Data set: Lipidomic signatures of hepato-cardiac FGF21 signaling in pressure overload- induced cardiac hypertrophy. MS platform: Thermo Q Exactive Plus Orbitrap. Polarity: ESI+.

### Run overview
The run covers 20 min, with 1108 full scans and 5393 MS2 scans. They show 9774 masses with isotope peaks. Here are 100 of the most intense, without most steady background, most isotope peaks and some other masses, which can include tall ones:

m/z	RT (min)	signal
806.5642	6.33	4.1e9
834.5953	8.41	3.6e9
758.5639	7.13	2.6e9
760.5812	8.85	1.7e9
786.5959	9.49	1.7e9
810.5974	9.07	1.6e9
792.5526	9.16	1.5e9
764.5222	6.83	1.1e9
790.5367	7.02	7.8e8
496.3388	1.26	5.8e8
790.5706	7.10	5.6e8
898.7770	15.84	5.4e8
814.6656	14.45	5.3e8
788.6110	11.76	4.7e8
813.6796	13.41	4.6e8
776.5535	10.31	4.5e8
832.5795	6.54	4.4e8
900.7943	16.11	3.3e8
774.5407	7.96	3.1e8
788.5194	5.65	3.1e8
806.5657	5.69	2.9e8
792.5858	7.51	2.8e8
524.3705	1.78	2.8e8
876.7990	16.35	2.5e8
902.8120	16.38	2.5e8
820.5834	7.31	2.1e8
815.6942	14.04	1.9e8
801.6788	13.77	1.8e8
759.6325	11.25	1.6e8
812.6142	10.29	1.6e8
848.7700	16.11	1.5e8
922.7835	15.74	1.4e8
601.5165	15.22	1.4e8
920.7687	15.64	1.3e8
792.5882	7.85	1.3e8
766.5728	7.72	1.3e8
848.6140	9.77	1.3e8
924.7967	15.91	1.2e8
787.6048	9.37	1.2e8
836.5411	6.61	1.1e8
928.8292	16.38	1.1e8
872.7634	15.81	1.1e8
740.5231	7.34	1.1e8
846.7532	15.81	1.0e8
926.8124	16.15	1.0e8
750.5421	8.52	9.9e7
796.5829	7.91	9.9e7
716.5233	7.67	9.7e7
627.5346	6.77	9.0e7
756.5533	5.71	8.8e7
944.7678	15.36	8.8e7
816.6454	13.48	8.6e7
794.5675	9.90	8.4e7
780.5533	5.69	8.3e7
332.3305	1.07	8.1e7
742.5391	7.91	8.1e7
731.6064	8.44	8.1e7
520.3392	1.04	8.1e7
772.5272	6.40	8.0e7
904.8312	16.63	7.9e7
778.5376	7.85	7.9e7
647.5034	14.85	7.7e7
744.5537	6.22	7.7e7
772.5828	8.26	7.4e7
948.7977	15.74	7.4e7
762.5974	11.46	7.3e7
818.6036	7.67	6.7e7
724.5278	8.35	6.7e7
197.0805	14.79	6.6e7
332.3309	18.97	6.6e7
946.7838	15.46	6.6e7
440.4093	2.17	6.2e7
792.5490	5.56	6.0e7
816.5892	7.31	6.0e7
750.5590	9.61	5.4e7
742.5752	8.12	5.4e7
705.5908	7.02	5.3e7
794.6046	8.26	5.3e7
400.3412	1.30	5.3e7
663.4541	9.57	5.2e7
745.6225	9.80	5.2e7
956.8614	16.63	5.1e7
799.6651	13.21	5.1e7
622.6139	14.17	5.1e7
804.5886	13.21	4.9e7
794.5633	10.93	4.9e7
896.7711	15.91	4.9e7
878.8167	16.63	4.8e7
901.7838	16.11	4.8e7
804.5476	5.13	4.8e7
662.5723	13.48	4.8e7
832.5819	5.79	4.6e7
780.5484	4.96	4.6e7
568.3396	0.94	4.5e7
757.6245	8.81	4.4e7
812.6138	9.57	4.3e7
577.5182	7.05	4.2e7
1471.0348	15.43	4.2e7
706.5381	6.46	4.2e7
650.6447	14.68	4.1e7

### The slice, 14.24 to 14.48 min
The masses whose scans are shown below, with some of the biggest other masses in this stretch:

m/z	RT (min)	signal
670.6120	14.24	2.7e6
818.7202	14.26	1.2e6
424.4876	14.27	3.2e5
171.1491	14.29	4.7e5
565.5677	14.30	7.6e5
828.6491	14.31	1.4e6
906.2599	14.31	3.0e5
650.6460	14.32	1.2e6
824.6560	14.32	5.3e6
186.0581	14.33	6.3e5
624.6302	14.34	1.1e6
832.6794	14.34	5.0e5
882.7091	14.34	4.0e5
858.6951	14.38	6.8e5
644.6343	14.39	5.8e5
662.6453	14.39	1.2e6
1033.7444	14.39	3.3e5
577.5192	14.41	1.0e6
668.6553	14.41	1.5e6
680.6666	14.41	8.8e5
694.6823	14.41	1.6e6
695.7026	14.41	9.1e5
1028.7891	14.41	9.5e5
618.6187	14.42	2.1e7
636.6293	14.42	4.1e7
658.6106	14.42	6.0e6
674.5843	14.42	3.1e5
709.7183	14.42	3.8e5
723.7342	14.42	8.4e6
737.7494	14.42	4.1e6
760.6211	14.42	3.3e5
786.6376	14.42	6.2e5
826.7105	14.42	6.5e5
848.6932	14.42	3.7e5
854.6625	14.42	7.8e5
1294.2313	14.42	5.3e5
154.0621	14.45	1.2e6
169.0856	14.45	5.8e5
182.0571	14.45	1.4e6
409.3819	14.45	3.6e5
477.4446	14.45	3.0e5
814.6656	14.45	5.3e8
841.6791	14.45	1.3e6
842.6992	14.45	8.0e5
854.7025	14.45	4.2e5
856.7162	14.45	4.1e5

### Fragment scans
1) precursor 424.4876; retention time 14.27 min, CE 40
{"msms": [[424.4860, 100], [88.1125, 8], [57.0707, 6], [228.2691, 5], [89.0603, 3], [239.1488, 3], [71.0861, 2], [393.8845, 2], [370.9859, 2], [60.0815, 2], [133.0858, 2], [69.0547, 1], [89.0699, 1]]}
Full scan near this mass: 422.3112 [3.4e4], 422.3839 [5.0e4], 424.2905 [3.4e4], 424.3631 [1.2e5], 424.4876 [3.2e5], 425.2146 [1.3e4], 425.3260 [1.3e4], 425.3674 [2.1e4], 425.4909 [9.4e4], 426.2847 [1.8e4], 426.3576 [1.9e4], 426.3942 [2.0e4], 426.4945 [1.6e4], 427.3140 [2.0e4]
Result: Composition C29H62N+; not identified further. This scan alone may not settle the call. (p = 0.97).
Candidates, with the chance of each:
  N-methyl-N-tetradecyltetradecan-1-amine, CCCCCCCCCCCCCCN(C)CCCCCCCCCCCCCC as [M+H]+ (9%)
  butyl-didodecyl-methylazanium, CCCCCCCCCCCC[N+](C)(CCCC)CCCCCCCCCCCC as [M]+ (6%)
  CCCCCCCCCCCCCC[N+](C)(CCCC)CCCCCCCCCC as [M]+ (in silico) (4%)
  dimethyl-tetradecyl-tridecylazanium, CCCCCCCCCCCCCC[N+](C)(C)CCCCCCCCCCCCC as [M]+ (4%)
  not listed (77%)
Assigned peaks:
  57.0707 = C4H9+
  60.0815 = C3H10N+
  71.0861 = C5H11+
  88.1125 = C5H14N+
  228.2691 = C15H34N+
  424.4860 = C29H62N+ (precursor)

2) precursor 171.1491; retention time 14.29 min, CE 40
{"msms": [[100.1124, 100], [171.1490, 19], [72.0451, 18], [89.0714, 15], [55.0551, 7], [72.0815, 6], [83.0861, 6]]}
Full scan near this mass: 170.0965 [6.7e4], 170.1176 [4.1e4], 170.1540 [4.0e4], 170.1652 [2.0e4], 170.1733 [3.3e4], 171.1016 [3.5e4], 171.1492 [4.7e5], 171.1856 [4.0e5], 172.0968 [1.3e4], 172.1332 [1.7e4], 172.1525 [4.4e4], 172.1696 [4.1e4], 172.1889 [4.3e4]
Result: Ion C9H19N2O+, likely [M+H]+ of C9H18N2O; structure open. (p = 0.89) The spectrum may be mixed.
Assigned peaks:
  55.0551 = C4H7+
  72.0451 = C3H6NO+
  72.0815 = C4H10N+
  83.0861 = C6H11+
  89.0714 = C3H9N2O+
  100.1124 = C6H14N+
  171.1490 = C9H19N2O+ (precursor)

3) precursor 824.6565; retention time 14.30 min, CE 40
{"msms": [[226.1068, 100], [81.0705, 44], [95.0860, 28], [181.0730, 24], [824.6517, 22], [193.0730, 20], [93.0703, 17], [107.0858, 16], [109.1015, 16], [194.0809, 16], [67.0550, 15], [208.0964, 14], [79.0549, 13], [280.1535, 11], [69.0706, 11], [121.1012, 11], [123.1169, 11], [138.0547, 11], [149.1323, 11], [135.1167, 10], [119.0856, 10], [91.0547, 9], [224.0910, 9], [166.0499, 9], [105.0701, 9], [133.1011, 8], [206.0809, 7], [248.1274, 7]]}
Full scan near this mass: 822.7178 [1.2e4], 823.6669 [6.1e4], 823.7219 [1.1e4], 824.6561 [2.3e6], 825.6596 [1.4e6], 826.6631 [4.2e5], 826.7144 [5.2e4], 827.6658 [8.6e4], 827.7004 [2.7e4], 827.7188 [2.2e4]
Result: Low-mass fragments fit 149.1323 C11H17+, 135.1167 C10H15+, 133.1011 C10H13+, 123.1169 C9H15+, 121.1012 C9H13+, 119.0856 C9H11+, 109.1015 C8H13+, 107.0858 C8H11+, 105.0701 C8H9+, 95.0860 C7H11+, 93.0703 C7H9+, 91.0547 C7H7+, 81.0705 C6H9+, 79.0549 C6H7+, 69.0706 C5H9+, 67.0550 C5H7+. No confident formula. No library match.

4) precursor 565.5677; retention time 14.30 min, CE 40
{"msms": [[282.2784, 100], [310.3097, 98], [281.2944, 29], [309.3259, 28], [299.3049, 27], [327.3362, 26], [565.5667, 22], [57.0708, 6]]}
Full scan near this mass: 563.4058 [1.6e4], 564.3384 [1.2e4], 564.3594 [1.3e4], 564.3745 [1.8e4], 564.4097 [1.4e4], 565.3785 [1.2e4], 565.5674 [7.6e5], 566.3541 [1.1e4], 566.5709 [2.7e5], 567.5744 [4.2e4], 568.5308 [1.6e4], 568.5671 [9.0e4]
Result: [M+H]+ of C36H72N2O2; probably N-[2-(hexadecanoylamino)ethyl]octadecanamide, CCCCCCCCCCCCCCCCCC(=O)NCCNC(=O)CCCCCCCCCCCCCCC or a near isomer. (p = 0.73).
Assigned peaks:
  57.0708 = C4H9+
  281.2944 = C18H37N2+
  282.2784 = C18H36NO+
  299.3049 = C18H39N2O+
  309.3259 = C20H41N2+
  310.3097 = C20H40NO+
  327.3362 = C20H43N2O+
  565.5667 = C36H73N2O2+ (precursor)

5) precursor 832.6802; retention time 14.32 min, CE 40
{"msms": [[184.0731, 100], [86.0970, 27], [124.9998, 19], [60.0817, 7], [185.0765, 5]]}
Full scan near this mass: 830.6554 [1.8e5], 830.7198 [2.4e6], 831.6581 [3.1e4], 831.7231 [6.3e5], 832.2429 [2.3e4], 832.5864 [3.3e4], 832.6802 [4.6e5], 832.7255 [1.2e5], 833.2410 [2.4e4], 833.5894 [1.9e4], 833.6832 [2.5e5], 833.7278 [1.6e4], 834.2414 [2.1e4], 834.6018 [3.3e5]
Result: phosphatidylcholine; PC 39:0; C47H94NO8P; [M+H]+.
Assigned peaks:
  60.0817 = C3H10N+
  86.0970 = C5H12N+
  124.9998 = C2H6O4P+

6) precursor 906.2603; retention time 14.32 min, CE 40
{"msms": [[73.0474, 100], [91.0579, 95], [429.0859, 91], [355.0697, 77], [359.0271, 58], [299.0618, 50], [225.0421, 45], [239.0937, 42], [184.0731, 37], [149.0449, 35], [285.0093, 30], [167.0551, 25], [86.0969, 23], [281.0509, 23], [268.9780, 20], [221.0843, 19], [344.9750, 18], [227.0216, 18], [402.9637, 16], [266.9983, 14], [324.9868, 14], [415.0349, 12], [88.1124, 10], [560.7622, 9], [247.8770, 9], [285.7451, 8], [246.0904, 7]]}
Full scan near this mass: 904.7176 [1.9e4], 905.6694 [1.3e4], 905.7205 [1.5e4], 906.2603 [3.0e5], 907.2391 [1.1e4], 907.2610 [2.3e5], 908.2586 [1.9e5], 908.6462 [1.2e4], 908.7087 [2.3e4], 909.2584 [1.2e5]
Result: Low-mass fragments fit 88.1124 C5H14N+, 86.0969 C5H12N+. No confident formula. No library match.

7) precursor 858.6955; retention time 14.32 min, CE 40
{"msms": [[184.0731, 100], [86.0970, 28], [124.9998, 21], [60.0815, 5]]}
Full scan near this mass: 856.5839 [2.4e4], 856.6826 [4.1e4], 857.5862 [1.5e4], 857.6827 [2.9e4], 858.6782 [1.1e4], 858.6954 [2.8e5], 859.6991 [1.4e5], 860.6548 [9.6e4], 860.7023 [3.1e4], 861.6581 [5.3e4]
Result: PC 41:1, C49H96NO8P, [M+H]+; phosphatidylcholine by its class-specific fragments.
Assigned peaks:
  60.0815 = C3H10N+
  86.0970 = C5H12N+
  124.9998 = C2H6O4P+

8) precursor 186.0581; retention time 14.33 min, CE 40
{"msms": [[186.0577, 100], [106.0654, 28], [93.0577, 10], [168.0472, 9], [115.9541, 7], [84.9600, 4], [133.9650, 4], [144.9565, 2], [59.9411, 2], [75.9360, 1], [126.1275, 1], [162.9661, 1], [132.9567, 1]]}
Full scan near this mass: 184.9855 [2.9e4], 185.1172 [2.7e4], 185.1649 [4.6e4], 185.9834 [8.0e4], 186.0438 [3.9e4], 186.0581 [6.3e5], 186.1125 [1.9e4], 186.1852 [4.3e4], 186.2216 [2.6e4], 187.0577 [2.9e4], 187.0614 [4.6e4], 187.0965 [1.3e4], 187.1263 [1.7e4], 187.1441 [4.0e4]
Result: Ion formula probably C8H12NO2S+. The call may need more than this one scan. (p = 0.58).
Assigned peaks:
  93.0577 = C6H7N+•
  106.0654 = C7H8N+
  168.0472 = C8H10NOS+
  186.0577 = C8H12NO2S+ (precursor)

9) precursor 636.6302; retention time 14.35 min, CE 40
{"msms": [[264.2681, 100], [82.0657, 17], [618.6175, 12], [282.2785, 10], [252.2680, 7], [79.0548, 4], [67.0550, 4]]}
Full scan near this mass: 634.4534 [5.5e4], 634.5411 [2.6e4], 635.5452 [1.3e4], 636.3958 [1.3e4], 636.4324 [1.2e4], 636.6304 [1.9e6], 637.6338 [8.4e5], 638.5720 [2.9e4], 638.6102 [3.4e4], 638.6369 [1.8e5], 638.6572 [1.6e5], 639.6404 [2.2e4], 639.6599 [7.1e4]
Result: ceramide; Cer 18:1;O2/23:0; C41H81NO3; [M+H]+.
Assigned peaks:
  67.0550 = C5H7+
  79.0548 = C6H7+
  82.0657 = C5H8N+
  252.2680 = C17H34N+
  264.2681 = C18H34N+
  282.2785 = C18H36NO+
  618.6175 = C41H80NO2+

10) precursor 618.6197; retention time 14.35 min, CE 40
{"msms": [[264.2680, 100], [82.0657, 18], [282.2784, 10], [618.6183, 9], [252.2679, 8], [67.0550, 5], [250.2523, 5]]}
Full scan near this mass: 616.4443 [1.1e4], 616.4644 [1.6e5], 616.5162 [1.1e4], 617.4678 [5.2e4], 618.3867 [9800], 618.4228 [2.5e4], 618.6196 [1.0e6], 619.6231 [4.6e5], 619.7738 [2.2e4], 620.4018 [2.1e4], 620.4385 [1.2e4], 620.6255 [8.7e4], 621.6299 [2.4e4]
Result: Comes out with scan 9, and the two masses fit one molecule, C41H81NO3, as [M+H]+ there and [M+H-H2O]+ here. Lipid: Cer 18:1;O2/23:0 (C41H81NO3, [M+H-H2O]+).
Assigned peaks:
  67.0550 = C5H7+
  82.0657 = C5H8N+
  250.2523 = C17H32N+
  252.2679 = C17H34N+
  264.2680 = C18H34N+
  282.2784 = C18H36NO+
  618.6183 = C41H80NO2+ (precursor)

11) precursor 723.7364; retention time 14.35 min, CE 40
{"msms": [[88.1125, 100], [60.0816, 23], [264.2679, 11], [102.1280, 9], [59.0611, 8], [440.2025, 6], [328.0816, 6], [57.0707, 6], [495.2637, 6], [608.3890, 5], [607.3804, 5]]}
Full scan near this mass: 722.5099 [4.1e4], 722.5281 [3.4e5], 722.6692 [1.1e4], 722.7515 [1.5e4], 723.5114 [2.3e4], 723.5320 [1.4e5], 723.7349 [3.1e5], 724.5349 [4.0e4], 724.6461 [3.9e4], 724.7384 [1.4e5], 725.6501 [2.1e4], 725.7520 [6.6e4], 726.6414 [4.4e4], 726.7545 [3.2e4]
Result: A weak lead: Cer 46:1;O2, C46H91NO3, [M+NH4]+. (p = 0.67).
Assigned peaks:
  57.0707 = C4H9+
  59.0611 = C2H7N2+
  60.0816 = C3H10N+
  88.1125 = C5H14N+
  102.1280 = C6H16N+
  264.2679 = C18H34N+

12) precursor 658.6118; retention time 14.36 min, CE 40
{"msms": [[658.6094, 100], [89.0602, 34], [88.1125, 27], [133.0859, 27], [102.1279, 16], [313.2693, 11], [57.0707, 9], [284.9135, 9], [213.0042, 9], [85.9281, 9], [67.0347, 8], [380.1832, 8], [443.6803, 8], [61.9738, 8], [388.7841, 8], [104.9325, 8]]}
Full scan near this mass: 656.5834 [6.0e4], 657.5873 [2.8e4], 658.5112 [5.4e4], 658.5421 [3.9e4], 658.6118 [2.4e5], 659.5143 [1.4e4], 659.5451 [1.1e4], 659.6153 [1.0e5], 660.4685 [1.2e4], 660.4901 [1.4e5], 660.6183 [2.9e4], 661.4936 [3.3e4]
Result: Comes out with scan 9, and the two masses fit one molecule, C41H81NO3, as [M+H]+ there and [M+Na]+ here. A weak lead: Cer 41:1;O2, C41H81NO3, [M+Na]+. This ion alone may not settle the call. (p = 0.58).
Assigned peaks:
  57.0707 = C4H9+
  88.1125 = C5H14N+
  102.1279 = C6H16N+
  658.6094 = C41H81NNaO3+ (precursor)

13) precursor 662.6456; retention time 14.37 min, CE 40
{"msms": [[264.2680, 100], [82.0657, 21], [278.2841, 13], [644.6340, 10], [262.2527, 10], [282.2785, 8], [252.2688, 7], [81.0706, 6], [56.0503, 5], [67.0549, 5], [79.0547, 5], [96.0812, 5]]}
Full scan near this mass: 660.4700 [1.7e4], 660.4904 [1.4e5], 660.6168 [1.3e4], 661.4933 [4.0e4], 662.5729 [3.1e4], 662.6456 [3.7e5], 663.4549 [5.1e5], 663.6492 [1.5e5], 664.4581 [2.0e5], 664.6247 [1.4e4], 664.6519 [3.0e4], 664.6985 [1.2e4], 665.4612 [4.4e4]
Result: The fragments point to ceramide: Cer 18:1;O2/25:1, C43H83NO3, [M+H]+.
Assigned peaks:
  56.0503 = C3H6N+
  67.0549 = C5H7+
  79.0547 = C6H7+
  81.0706 = C6H9+
  82.0657 = C5H8N+
  96.0812 = C6H10N+
  252.2688 = C17H34N+
  262.2527 = C18H32N+
  264.2680 = C18H34N+
  278.2841 = C19H36N+
  282.2785 = C18H36NO+
  644.6340 = C43H82NO2+

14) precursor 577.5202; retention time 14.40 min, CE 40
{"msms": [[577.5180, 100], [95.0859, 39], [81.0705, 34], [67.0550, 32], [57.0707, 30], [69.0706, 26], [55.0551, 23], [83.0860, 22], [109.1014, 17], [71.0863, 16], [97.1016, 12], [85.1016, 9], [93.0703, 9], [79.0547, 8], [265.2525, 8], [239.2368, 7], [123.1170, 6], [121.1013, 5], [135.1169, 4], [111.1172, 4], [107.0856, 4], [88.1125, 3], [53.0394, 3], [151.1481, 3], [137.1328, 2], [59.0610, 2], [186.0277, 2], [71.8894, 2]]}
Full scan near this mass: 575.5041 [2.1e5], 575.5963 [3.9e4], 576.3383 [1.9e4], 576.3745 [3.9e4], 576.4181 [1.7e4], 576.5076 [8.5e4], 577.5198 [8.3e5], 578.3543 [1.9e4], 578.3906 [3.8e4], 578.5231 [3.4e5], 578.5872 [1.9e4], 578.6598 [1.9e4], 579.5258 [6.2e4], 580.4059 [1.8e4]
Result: Composition C37H69O4+; not identified further. (p = 1.00).
Assigned peaks:
  53.0394 = C4H5+
  55.0551 = C4H7+
  57.0707 = C4H9+
  67.0550 = C5H7+
  69.0706 = C5H9+
  71.0863 = C5H11+
  79.0547 = C6H7+
  81.0705 = C6H9+
  83.0860 = C6H11+
  85.1016 = C6H13+
  93.0703 = C7H9+
  95.0859 = C7H11+
  97.1016 = C7H13+
  107.0856 = C8H11+
  109.1014 = C8H13+
  111.1172 = C8H15+
  121.1013 = C9H13+
  123.1170 = C9H15+
  135.1169 = C10H15+
  137.1328 = C10H17+
  151.1481 = C11H19+
  239.2368 = C16H31O+
  265.2525 = C18H33O+
  577.5180 = C37H69O4+ (precursor)

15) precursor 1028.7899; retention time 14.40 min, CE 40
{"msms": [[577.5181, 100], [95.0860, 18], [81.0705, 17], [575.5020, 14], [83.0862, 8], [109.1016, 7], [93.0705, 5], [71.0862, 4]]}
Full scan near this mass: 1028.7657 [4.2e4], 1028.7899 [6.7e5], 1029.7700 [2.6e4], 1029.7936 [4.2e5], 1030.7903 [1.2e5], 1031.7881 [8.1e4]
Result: Low-mass fragments fit 109.1016 C8H13+, 95.0860 C7H11+, 83.0862 C6H11+, 81.0705 C6H9+. No confident formula. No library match.

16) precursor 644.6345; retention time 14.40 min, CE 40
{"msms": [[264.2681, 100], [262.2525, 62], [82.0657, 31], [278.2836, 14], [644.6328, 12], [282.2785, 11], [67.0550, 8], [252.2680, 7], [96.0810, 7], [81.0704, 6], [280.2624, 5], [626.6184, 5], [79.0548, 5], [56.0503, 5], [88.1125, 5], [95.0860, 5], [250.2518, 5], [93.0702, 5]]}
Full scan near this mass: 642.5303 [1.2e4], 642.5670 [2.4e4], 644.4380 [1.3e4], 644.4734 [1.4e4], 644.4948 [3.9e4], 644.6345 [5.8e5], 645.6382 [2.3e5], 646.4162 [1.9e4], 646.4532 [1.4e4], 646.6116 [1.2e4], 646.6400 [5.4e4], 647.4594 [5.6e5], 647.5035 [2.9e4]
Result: Elutes with scan 13, and the two masses fit one molecule, C43H83NO3, as [M+H]+ there and [M+H-H2O]+ here. Level 3: Cer 43:2;O2 | C43H83NO3 | [M+H-H2O]+. Sum composition; the individual chains are not resolved.
Assigned peaks:
  56.0503 = C3H6N+
  67.0550 = C5H7+
  79.0548 = C6H7+
  81.0704 = C6H9+
  82.0657 = C5H8N+
  88.1125 = C5H14N+
  93.0702 = C7H9+
  95.0860 = C7H11+
  96.0810 = C6H10N+
  252.2680 = C17H34N+
  262.2525 = C18H32N+
  264.2681 = C18H34N+
  278.2836 = C19H36N+
  282.2785 = C18H36NO+
  644.6328 = C43H82NO2+ (precursor)

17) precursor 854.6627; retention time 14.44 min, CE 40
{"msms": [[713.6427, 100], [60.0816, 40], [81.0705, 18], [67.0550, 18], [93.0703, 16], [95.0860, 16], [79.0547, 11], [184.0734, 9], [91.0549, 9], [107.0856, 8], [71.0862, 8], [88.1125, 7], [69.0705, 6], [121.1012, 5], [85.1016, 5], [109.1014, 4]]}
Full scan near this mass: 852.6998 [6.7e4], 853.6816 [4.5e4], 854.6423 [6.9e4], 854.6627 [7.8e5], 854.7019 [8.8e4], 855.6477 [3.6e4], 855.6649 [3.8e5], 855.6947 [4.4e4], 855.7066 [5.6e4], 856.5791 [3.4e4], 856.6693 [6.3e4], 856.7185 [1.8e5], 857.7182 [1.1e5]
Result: Composition C49H93NO8P+; not identified further. (p = 0.99). Class: Glycerophospholipids.
Assigned peaks:
  60.0816 = C3H10N+
  67.0550 = C5H7+
  69.0705 = C5H9+
  71.0862 = C5H11+
  79.0547 = C6H7+
  81.0705 = C6H9+
  85.1016 = C6H13+
  88.1125 = C5H14N+
  91.0549 = C7H7+
  93.0703 = C7H9+
  95.0860 = C7H11+
  107.0856 = C8H11+
  109.1014 = C8H13+
  121.1012 = C9H13+
  713.6427 = C47H85O4+

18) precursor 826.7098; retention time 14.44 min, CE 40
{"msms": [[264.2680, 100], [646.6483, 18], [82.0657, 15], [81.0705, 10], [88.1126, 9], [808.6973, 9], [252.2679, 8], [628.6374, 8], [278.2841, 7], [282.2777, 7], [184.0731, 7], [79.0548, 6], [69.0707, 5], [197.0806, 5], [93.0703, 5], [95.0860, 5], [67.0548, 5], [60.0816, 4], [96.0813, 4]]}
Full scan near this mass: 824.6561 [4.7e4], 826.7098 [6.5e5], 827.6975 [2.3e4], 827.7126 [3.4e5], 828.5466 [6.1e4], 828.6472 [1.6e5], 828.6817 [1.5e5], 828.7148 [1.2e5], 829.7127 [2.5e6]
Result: HexCer 18:1;O2/25:0, C49H95NO8, [M+H]+; hexosylceramide by its class-specific fragments. Double-bond positions are not determined.
Assigned peaks:
  67.0548 = C5H7+
  69.0707 = C5H9+
  79.0548 = C6H7+
  81.0705 = C6H9+
  82.0657 = C5H8N+
  88.1126 = C5H14N+
  93.0703 = C7H9+
  95.0860 = C7H11+
  96.0813 = C6H10N+
  197.0806 = C10H13O4+
  252.2679 = C17H34N+
  264.2680 = C18H34N+
  278.2841 = C19H36N+
  628.6374 = C43H82NO+
  646.6483 = C43H84NO2+

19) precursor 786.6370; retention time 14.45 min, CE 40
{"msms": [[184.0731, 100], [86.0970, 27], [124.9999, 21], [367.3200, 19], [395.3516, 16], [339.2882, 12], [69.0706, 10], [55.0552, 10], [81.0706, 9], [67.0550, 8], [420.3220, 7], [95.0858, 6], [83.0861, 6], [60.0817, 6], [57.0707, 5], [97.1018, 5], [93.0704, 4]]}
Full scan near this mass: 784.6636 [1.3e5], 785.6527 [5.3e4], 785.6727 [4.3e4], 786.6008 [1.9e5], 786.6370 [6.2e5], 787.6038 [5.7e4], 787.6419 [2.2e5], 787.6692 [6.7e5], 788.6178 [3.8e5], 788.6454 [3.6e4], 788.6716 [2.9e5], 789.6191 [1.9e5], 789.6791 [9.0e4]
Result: Composition C45H89NO7P+; not identified further. (p = 0.95).
Assigned peaks:
  55.0552 = C4H7+
  57.0707 = C4H9+
  60.0817 = C3H10N+
  67.0550 = C5H7+
  69.0706 = C5H9+
  81.0706 = C6H9+
  83.0861 = C6H11+
  86.0970 = C5H12N+
  93.0704 = C7H9+
  95.0858 = C7H11+
  97.1018 = C7H13+
  124.9999 = C2H6O4P+
  339.2882 = C21H39O3+
  367.3200 = C23H43O3+
  395.3516 = C25H47O3+

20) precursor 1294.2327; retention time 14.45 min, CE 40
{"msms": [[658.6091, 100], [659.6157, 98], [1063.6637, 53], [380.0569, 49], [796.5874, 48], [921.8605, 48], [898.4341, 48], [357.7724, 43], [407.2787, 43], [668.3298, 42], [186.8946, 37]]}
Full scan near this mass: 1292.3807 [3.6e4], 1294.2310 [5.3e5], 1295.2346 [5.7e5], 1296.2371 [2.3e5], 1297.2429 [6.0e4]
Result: Comes out with scan 9, and together they fit one molecule, C41H81NO3, as [M+H]+ there and [2M+Na]+ here. So this ion is probably C82H162N2NaO6+.

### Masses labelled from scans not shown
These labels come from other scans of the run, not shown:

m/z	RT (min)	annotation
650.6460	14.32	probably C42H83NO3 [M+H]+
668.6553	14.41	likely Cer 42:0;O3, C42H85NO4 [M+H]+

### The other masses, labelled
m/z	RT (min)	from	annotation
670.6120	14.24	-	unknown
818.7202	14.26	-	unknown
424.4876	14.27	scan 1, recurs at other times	probably C29H62N+ (perhaps background, or a peak's tail)
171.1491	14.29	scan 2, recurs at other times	probably C9H18N2O [M+H]+ (the spectrum may be mixed) (perhaps background, or a peak's tail)
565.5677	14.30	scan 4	likely N-[2-(hexadecanoylamino)ethyl]octadecanamide or an isomer, C36H72N2O2 [M+H]+, usually a lab contaminant
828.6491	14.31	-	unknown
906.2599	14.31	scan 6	unknown
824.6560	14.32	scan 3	unknown
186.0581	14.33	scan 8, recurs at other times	tentatively C8H12NO2S+ (perhaps background, or a peak's tail)
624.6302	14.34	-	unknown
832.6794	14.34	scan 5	PC 39:0, C47H94NO8P [M+H]+
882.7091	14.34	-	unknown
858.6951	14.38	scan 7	PC 41:1, C49H96NO8P [M+H]+
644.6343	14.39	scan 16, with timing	probably [M+H-H2O]+ of the molecule that gives 662.6453 (Cer 18:1;O2/25:1)
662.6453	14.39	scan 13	Cer 18:1;O2/25:1, C43H83NO3 [M+H]+
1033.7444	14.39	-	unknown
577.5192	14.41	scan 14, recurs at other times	C37H69O4+ (perhaps background, or a peak's tail)
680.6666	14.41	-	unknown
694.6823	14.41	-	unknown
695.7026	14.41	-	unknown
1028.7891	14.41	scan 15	unknown
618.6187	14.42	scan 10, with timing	probably [M+H-H2O]+ of the molecule that gives 636.6293 (Cer 18:1;O2/23:0)
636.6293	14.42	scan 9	Cer 18:1;O2/23:0, C41H81NO3 [M+H]+
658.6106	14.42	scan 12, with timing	probably [M+Na]+ of the molecule that gives 636.6293 (Cer 18:1;O2/23:0)
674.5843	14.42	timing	probably [M+K]+ of the molecule that gives 636.6293 (Cer 18:1;O2/23:0)
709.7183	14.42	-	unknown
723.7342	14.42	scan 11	tentatively Cer 46:1;O2, C46H91NO3 [M+NH4]+
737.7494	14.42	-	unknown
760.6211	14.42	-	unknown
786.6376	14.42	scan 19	C45H89NO7P+
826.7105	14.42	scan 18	HexCer 18:1;O2/25:0, C49H95NO8 [M+H]+
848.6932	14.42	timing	probably [M+Na]+ of the molecule that gives 826.7105 (HexCer 18:1;O2/25:0)
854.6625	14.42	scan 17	C49H93NO8P+
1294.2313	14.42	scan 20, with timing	probably [2M+Na]+ of the molecule that gives 636.6293 (Cer 18:1;O2/23:0)
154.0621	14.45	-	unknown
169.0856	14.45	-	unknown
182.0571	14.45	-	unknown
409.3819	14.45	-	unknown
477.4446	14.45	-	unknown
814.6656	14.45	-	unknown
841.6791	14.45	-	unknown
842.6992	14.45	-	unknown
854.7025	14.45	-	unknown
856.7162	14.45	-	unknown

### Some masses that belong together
- At 14.39 min, 2 masses probably come from one molecule, Cer 18:1;O2/25:1 (C43H83NO3): 662.6453 [M+H]+ and 644.6343 [M+H-H2O]+.
- At 14.42 min, 5 masses probably come from one molecule, Cer 18:1;O2/23:0 (C41H81NO3): 636.6293 [M+H]+, 658.6106 [M+Na]+, 674.5843 [M+K]+, 618.6187 [M+H-H2O]+ and 1294.2313 [2M+Na]+.
- At 14.42 min, 2 masses probably come from one molecule, HexCer 18:1;O2/25:0 (C49H95NO8): 826.7105 [M+H]+ and 848.6932 [M+Na]+.